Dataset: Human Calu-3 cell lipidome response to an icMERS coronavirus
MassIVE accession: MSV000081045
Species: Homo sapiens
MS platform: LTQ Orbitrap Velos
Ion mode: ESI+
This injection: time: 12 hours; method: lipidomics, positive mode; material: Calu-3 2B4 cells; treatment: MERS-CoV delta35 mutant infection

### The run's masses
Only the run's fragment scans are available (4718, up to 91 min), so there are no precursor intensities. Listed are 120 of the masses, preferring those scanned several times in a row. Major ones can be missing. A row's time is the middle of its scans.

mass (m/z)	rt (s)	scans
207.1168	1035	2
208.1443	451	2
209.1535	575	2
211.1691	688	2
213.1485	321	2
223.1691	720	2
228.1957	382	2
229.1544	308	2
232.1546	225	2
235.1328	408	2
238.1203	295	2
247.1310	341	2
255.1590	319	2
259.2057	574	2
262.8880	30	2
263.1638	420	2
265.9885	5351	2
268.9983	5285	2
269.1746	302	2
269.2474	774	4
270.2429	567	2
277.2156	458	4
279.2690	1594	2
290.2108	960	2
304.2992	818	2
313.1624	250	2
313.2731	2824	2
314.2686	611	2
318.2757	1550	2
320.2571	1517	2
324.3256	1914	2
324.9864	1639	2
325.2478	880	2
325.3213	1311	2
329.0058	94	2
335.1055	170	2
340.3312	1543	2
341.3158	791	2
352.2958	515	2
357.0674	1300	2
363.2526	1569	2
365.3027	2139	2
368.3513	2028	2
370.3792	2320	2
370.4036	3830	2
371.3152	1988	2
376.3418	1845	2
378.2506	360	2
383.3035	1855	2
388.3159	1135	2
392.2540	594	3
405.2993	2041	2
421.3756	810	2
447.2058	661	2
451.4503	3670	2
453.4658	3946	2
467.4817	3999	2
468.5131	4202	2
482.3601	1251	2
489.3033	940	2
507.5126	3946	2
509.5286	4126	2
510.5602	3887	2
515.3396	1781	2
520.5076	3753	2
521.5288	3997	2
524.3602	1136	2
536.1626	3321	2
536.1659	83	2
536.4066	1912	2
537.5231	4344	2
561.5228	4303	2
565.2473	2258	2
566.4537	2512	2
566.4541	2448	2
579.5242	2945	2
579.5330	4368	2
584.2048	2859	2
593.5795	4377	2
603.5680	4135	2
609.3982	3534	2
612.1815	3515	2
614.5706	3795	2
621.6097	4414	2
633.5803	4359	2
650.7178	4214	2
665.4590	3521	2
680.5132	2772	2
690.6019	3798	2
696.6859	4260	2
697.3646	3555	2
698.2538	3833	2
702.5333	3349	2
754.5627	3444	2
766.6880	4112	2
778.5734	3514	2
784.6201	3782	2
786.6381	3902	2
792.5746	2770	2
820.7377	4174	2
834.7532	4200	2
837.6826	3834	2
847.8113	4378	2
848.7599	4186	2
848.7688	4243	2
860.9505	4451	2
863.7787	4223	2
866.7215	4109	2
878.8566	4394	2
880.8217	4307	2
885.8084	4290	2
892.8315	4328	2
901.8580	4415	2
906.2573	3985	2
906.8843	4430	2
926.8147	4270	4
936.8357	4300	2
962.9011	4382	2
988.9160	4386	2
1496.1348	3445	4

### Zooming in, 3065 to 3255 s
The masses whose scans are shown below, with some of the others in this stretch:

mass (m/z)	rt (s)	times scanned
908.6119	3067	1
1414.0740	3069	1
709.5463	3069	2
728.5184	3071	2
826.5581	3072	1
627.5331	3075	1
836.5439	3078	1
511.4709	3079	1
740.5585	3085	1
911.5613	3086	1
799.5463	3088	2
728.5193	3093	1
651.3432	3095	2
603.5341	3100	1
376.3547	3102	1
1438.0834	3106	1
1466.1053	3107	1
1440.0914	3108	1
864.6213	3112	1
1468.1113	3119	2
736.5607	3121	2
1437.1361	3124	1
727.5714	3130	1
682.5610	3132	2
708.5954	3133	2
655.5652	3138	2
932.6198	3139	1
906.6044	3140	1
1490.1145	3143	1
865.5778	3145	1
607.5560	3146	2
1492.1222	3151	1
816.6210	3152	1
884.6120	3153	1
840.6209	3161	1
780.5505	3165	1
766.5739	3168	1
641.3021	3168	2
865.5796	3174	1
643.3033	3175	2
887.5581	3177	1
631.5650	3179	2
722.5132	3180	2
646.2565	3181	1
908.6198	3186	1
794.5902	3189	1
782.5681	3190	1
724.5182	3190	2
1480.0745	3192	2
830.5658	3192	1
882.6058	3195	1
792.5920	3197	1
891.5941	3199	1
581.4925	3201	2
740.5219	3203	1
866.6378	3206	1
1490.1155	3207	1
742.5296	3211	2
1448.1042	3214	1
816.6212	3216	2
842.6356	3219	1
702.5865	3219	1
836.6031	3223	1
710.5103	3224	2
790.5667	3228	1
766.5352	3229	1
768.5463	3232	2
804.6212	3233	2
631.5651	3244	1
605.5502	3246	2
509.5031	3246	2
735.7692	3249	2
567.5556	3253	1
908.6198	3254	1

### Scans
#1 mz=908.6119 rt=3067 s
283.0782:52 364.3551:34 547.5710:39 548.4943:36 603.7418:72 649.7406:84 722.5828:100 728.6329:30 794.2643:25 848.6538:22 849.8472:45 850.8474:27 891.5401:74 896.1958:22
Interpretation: Tentative composition C47H89NO13P+. What was isolated is the M+2 isotope of that ion.

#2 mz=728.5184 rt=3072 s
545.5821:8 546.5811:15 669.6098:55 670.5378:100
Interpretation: Composition C38H76NNaO8P+; not identified further. A better scan would help confirm this.

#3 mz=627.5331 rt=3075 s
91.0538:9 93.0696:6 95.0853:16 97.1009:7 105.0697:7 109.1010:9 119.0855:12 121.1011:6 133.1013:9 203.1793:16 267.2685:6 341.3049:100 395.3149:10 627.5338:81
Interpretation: Tentative composition C41H71O4+.
Annotated peaks: 91.0538 = C7H7+; 93.0696 = C7H9+; 95.0853 = C7H11+; 97.1009 = C7H13+; 105.0697 = C8H9+; 109.1010 = C8H13+; 119.0855 = C9H11+; 121.1011 = C9H13+; 133.1013 = C10H13+; 203.1793 = C15H23+; 267.2685 = C18H35O+; 341.3049 = C21H41O3+; 395.3149 = C24H43O4+; 627.5338 = precursor

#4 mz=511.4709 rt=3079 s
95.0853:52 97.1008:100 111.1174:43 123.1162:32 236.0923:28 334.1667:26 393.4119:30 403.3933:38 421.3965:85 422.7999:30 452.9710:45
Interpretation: Tentative composition C32H63O4+.

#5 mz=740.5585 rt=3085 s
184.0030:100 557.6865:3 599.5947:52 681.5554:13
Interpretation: Composition C42H79NO7P+; not identified further. A better scan would help confirm this.
Annotated peaks: 681.5554 = C41H78O5P+ (loss of CHNO2)

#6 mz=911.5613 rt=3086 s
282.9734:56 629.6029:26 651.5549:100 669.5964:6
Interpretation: Likely the lipid PI 38:3 (C47H85O13P, [M+Na]+). A better scan would help confirm this.
Annotated peaks: 629.6029 = C46H77+

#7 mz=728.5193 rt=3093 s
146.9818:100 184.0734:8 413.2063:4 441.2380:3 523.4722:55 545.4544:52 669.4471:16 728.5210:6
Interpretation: C38H76NNaO8P+; most likely C38H76NO8P as [M+Na]+. No structure assigned. Class: Glycerophospholipids.
Annotated peaks: 146.9818 = C2H5NaO4P+; 523.4722 = C33H63O4+; 669.4471 = C35H67NaO8P+ (loss of C3H9N); 728.5210 = precursor

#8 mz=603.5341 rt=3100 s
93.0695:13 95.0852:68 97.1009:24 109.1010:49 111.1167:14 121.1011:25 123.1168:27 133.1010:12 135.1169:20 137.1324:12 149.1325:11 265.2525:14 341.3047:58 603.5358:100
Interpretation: C39H71O4+; most likely C39H72O5 as [M+H-H2O]+. No structure assigned. Class: Glycerolipids.
Annotated peaks: 93.0695 = C7H9+; 95.0852 = C7H11+; 97.1009 = C7H13+; 109.1010 = C8H13+; 111.1167 = C8H15+; 121.1011 = C9H13+; 123.1168 = C9H15+; 133.1010 = C10H13+; 135.1169 = C10H15+; 137.1324 = C10H17+; 149.1325 = C11H17+; 265.2525 = C18H33O+; 341.3047 = C21H41O3+; 603.5358 = precursor

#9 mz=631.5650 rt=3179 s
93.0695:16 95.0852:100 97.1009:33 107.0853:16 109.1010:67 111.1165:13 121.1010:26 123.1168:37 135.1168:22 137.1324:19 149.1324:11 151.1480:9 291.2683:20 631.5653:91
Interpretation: Tentative composition C41H75O4+.
Annotated peaks: 93.0695 = C7H9+; 95.0852 = C7H11+; 97.1009 = C7H13+; 107.0853 = C8H11+; 109.1010 = C8H13+; 111.1165 = C8H15+; 121.1010 = C9H13+; 123.1168 = C9H15+; 135.1168 = C10H15+; 137.1324 = C10H17+; 149.1324 = C11H17+; 151.1480 = C11H19+; 291.2683 = C20H35O+; 631.5653 = precursor

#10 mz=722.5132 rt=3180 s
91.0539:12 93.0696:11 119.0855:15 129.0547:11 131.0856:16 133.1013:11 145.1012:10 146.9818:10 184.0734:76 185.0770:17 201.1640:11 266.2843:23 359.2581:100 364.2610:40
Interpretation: Composition C41H73NO7P+; not identified further. Class: Glycerophospholipids.
Annotated peaks: 91.0539 = C7H7+; 93.0696 = C7H9+; 119.0855 = C9H11+; 129.0547 = C6H9O3+; 131.0856 = C10H11+; 133.1013 = C10H13+; 145.1012 = C11H13+; 184.0734 = C5H15NO4P+; 201.1640 = C15H21+; 266.2843 = C18H36N+; 359.2581 = C23H35O3+; 364.2610 = C18H39NO4P+

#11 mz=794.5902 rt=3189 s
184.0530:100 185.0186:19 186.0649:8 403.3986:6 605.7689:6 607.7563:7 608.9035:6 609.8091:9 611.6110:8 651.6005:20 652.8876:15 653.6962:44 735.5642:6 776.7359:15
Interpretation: Tentative composition C42H85NO10P+.

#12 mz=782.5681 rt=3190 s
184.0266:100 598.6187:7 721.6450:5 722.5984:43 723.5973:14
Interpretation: Tentative composition C44H81NO8P+. A better scan would help confirm this.

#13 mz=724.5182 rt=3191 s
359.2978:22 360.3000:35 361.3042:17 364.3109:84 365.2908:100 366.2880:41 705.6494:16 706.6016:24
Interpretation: Tentative composition C41H73NO7P+. What was isolated is the M+2 isotope of that ion.

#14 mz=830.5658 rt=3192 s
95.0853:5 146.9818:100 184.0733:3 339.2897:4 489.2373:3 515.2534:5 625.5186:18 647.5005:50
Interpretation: C46H82NNaO8P+; most likely C46H82NO8P as [M+Na]+. No structure assigned. Class: Glycerophospholipids.
Annotated peaks: 95.0853 = C7H11+; 146.9818 = C2H5NaO4P+; 339.2897 = C21H39O3+; 515.2534 = C27H41NaO6P+

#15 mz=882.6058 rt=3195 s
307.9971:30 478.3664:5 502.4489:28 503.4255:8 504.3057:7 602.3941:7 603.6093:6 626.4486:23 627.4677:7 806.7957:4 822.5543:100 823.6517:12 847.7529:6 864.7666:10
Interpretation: Tentative composition C45H89NO13P+. This ion alone may not settle the call.

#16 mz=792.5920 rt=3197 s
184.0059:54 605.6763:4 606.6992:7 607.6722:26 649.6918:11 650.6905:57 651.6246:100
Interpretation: Tentative composition C46H83NO7P+. A better scan would help confirm this.

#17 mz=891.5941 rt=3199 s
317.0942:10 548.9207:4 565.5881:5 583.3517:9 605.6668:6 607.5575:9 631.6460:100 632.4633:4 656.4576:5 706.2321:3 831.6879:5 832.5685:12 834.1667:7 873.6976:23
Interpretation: Tentative composition C47H88O13P+. A better scan would help confirm this. Much of the strong signal is not assigned to this ion.

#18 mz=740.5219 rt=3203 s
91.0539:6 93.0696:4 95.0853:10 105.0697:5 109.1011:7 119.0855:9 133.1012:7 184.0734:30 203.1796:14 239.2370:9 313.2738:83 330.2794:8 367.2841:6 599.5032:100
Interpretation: Composition C41H75NO8P+; not identified further. Class: Glycerophospholipids.
Annotated peaks: 91.0539 = C7H7+; 93.0696 = C7H9+; 95.0853 = C7H11+; 105.0697 = C8H9+; 109.1011 = C8H13+; 119.0855 = C9H11+; 133.1012 = C10H13+; 184.0734 = C5H15NO4P+; 203.1796 = C15H23+; 239.2370 = C16H31O+; 313.2738 = C19H37O3+; 330.2794 = C22H36NO+; 367.2841 = C22H39O4+; 599.5032 = C39H67O4+

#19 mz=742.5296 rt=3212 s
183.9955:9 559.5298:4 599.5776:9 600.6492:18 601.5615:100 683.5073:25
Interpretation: Tentative composition C41H75NO8P+. What was isolated is the M+2 isotope of that ion.

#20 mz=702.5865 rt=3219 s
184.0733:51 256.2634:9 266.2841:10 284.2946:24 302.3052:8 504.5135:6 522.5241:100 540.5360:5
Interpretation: [M+H]+ of HexCer 34:0;O2, C40H79NO8; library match, given at the level the spectrum supports.
Annotated peaks: 256.2634 = C16H34NO+; 266.2841 = C18H36N+; 284.2946 = C18H38NO+; 302.3052 = C18H40NO2+; 504.5135 = C34H66NO+; 522.5241 = C34H68NO2+

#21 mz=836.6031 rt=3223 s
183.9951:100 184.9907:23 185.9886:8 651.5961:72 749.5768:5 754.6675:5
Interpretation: Tentatively the lipid PC 40:6 (C48H84NO8P, [M+H]+). What was isolated is the M+2 isotope of that ion.

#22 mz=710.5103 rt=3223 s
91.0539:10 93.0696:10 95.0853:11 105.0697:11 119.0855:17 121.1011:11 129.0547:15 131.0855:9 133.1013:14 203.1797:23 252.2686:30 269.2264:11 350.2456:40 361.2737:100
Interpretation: Composition C40H73NO7P+; not identified further. Class: Glycerophospholipids.
Annotated peaks: 91.0539 = C7H7+; 93.0696 = C7H9+; 95.0853 = C7H11+; 105.0697 = C8H9+; 119.0855 = C9H11+; 121.1011 = C9H13+; 129.0547 = C6H9O3+; 131.0855 = C10H11+; 133.1013 = C10H13+; 203.1797 = C15H23+; 252.2686 = C17H34N+; 269.2264 = C20H29+; 350.2456 = C17H37NO4P+; 361.2737 = C23H37O3+

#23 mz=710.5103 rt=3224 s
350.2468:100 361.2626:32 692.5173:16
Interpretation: Tentative composition C40H73NO7P+.
Annotated peaks: 361.2626 = C22H35NO3+•

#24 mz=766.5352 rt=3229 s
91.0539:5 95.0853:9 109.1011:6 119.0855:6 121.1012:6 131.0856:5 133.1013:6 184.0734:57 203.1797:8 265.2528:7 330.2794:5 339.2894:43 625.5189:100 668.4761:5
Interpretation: Composition C43H77NO8P+; not identified further.
Annotated peaks: 91.0539 = C7H7+; 95.0853 = C7H11+; 109.1011 = C8H13+; 119.0855 = C9H11+; 121.1012 = C9H13+; 131.0856 = C10H11+; 133.1013 = C10H13+; 184.0734 = C5H15NO4P+; 203.1797 = C15H23+; 265.2528 = C18H33O+; 330.2794 = C22H36NO+; 339.2894 = C21H39O3+; 625.5189 = C41H69O4+

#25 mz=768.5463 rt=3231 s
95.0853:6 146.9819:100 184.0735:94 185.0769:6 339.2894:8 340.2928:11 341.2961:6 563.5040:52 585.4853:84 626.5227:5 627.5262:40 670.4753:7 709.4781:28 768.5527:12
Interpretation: Tentative composition C41H80NNaO8P+. Class: Glycerophospholipids.
Annotated peaks: 95.0853 = C7H11+; 146.9819 = C2H5NaO4P+; 339.2894 = C21H39O3+; 563.5040 = C36H67O4+; 626.5227 = C35H74NNaO4P+; 670.4753 = C35H70NNaO7P+ (loss of C6H10O); 709.4781 = C38H71NaO8P+ (loss of C3H9N); 768.5527 = precursor

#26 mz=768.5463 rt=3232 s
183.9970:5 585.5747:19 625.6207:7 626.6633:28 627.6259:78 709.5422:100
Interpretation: Tentative composition C41H80NNaO8P+. Class: Glycerophospholipids. A better scan would help confirm this.
Annotated peaks: 709.5422 = C41H76NO6P+•

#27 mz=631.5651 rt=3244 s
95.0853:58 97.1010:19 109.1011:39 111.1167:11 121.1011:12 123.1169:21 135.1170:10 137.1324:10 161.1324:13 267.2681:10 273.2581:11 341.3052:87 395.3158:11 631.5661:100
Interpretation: C41H75O4+; most likely C41H76O5 as [M+H-H2O]+. No structure assigned. Class: Glycerolipids.
Annotated peaks: 95.0853 = C7H11+; 97.1010 = C7H13+; 109.1011 = C8H13+; 111.1167 = C8H15+; 121.1011 = C9H13+; 123.1169 = C9H15+; 135.1170 = C10H15+; 137.1324 = C10H17+; 161.1324 = C12H17+; 267.2681 = C18H35O+; 273.2581 = C20H33+; 341.3052 = C21H41O3+; 395.3158 = C24H43O4+; 631.5661 = precursor

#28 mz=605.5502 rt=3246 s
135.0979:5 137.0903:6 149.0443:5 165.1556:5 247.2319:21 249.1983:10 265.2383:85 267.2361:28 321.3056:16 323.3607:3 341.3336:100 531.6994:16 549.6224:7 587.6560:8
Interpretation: Composition C39H73O4+; not identified further. A better scan would help confirm this. Much of the strong signal is not assigned to this ion.

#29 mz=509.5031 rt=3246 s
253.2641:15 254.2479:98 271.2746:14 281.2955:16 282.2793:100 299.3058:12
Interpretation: C32H65N2O2+; most likely C32H64N2O2 as [M+H]+. No structure assigned. Class: Fatty Acyls.
Annotated peaks: 253.2641 = C16H33N2+; 254.2479 = C16H32NO+; 271.2746 = C16H35N2O+; 281.2955 = C18H37N2+; 282.2793 = C18H36NO+; 299.3058 = C18H39N2O+
Ranked candidates for C32H64N2O2 [M+H]+: N-[2-(tetradecanoylamino)ethyl]hexadecanamide, CCCCCCCCCCCCCCCC(=O)NCCNC(=O)CCCCCCCCCCCCC 50%; not listed 50%

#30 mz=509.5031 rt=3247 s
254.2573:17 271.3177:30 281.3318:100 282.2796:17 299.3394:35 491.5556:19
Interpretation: Composition C32H65N2O2+; not identified further. A better scan would help confirm this. Much of the strong signal is not assigned to this ion.

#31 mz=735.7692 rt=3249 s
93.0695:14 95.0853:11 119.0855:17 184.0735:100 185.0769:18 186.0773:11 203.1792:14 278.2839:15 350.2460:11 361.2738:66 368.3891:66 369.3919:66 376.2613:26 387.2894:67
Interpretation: Possibly a dimer of the ion at 368.3891. By mass alone: 119.0855 C9H11+, 95.0853 C7H11+, 93.0695 C7H9+. No confident formula. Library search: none.

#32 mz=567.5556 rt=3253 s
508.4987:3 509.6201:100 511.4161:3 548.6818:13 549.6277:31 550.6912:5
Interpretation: Reads as inorganic or metal-containing ion.

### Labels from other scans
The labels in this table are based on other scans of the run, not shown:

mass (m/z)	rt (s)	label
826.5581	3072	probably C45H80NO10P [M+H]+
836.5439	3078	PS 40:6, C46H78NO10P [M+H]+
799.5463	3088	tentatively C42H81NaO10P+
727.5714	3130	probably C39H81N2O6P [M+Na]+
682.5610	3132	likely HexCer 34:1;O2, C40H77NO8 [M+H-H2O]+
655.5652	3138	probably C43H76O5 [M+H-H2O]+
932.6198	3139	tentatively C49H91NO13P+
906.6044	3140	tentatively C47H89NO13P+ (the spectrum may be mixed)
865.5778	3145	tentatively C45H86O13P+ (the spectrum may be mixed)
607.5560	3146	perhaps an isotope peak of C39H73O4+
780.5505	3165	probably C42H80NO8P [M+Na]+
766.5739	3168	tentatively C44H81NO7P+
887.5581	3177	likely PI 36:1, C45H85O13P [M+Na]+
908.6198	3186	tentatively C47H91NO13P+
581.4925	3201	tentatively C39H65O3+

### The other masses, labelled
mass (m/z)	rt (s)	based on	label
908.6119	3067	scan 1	perhaps an isotope peak of C47H89NO13P+
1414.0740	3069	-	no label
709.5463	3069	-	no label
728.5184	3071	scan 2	probably C38H76NNaO8P+
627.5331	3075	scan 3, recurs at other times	tentatively C41H71O4+ (perhaps background, or a peak's tail)
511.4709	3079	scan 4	tentatively C32H63O4+
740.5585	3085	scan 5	probably C42H79NO7P+
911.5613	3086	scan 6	likely PI 38:3, C47H85O13P [M+Na]+
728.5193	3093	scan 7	probably C38H76NO8P [M+Na]+
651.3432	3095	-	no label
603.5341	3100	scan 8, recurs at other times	probably C39H72O5 [M+H-H2O]+ (perhaps background, or a peak's tail)
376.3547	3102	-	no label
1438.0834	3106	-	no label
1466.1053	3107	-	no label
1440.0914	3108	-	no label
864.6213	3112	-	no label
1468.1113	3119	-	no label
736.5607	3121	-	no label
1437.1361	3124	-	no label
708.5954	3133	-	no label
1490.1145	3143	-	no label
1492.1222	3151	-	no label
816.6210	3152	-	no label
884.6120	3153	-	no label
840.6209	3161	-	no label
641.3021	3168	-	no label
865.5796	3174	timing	probably [M+H]+ of the molecule that gives 887.5581 (likely PI 36:1)
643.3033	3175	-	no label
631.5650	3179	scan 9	tentatively C41H75O4+
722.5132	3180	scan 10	C41H73NO7P+
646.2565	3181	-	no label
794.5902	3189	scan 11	tentatively C42H85NO10P+
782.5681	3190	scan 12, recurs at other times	tentatively C44H81NO8P+ (perhaps background, or a peak's tail)
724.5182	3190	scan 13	perhaps an isotope peak of C41H73NO7P+
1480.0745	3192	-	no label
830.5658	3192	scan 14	probably C46H82NO8P [M+Na]+
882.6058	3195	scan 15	tentatively C45H89NO13P+
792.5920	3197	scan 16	tentatively C46H83NO7P+
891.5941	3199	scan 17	tentatively C47H88O13P+ (the spectrum may be mixed)
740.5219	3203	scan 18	C41H75NO8P+
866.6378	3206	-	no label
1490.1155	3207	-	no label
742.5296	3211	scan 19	perhaps an isotope peak of C41H75NO8P+
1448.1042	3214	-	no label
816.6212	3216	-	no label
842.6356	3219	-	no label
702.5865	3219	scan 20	putatively HexCer 34:0;O2, C40H79NO8 [M+H]+
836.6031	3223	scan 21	perhaps an isotope peak of C48H85NO8P+
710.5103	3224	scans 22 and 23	C40H73NO7P+
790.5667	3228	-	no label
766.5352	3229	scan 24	C43H77NO8P+
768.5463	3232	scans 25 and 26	tentatively C41H80NNaO8P+
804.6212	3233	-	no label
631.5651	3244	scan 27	probably C41H76O5 [M+H-H2O]+
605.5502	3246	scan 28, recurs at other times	probably C39H73O4+ (the spectrum may be mixed) (perhaps background, or a peak's tail)
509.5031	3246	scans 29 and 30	probably C32H64N2O2 [M+H]+
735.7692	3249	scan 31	no label
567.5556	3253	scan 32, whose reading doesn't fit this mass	no label
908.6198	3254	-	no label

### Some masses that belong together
- At 3177 s, 2 masses probably come from one molecule, likely PI 36:1 (C45H85O13P): 887.5581 [M+Na]+ and 865.5796 [M+H]+.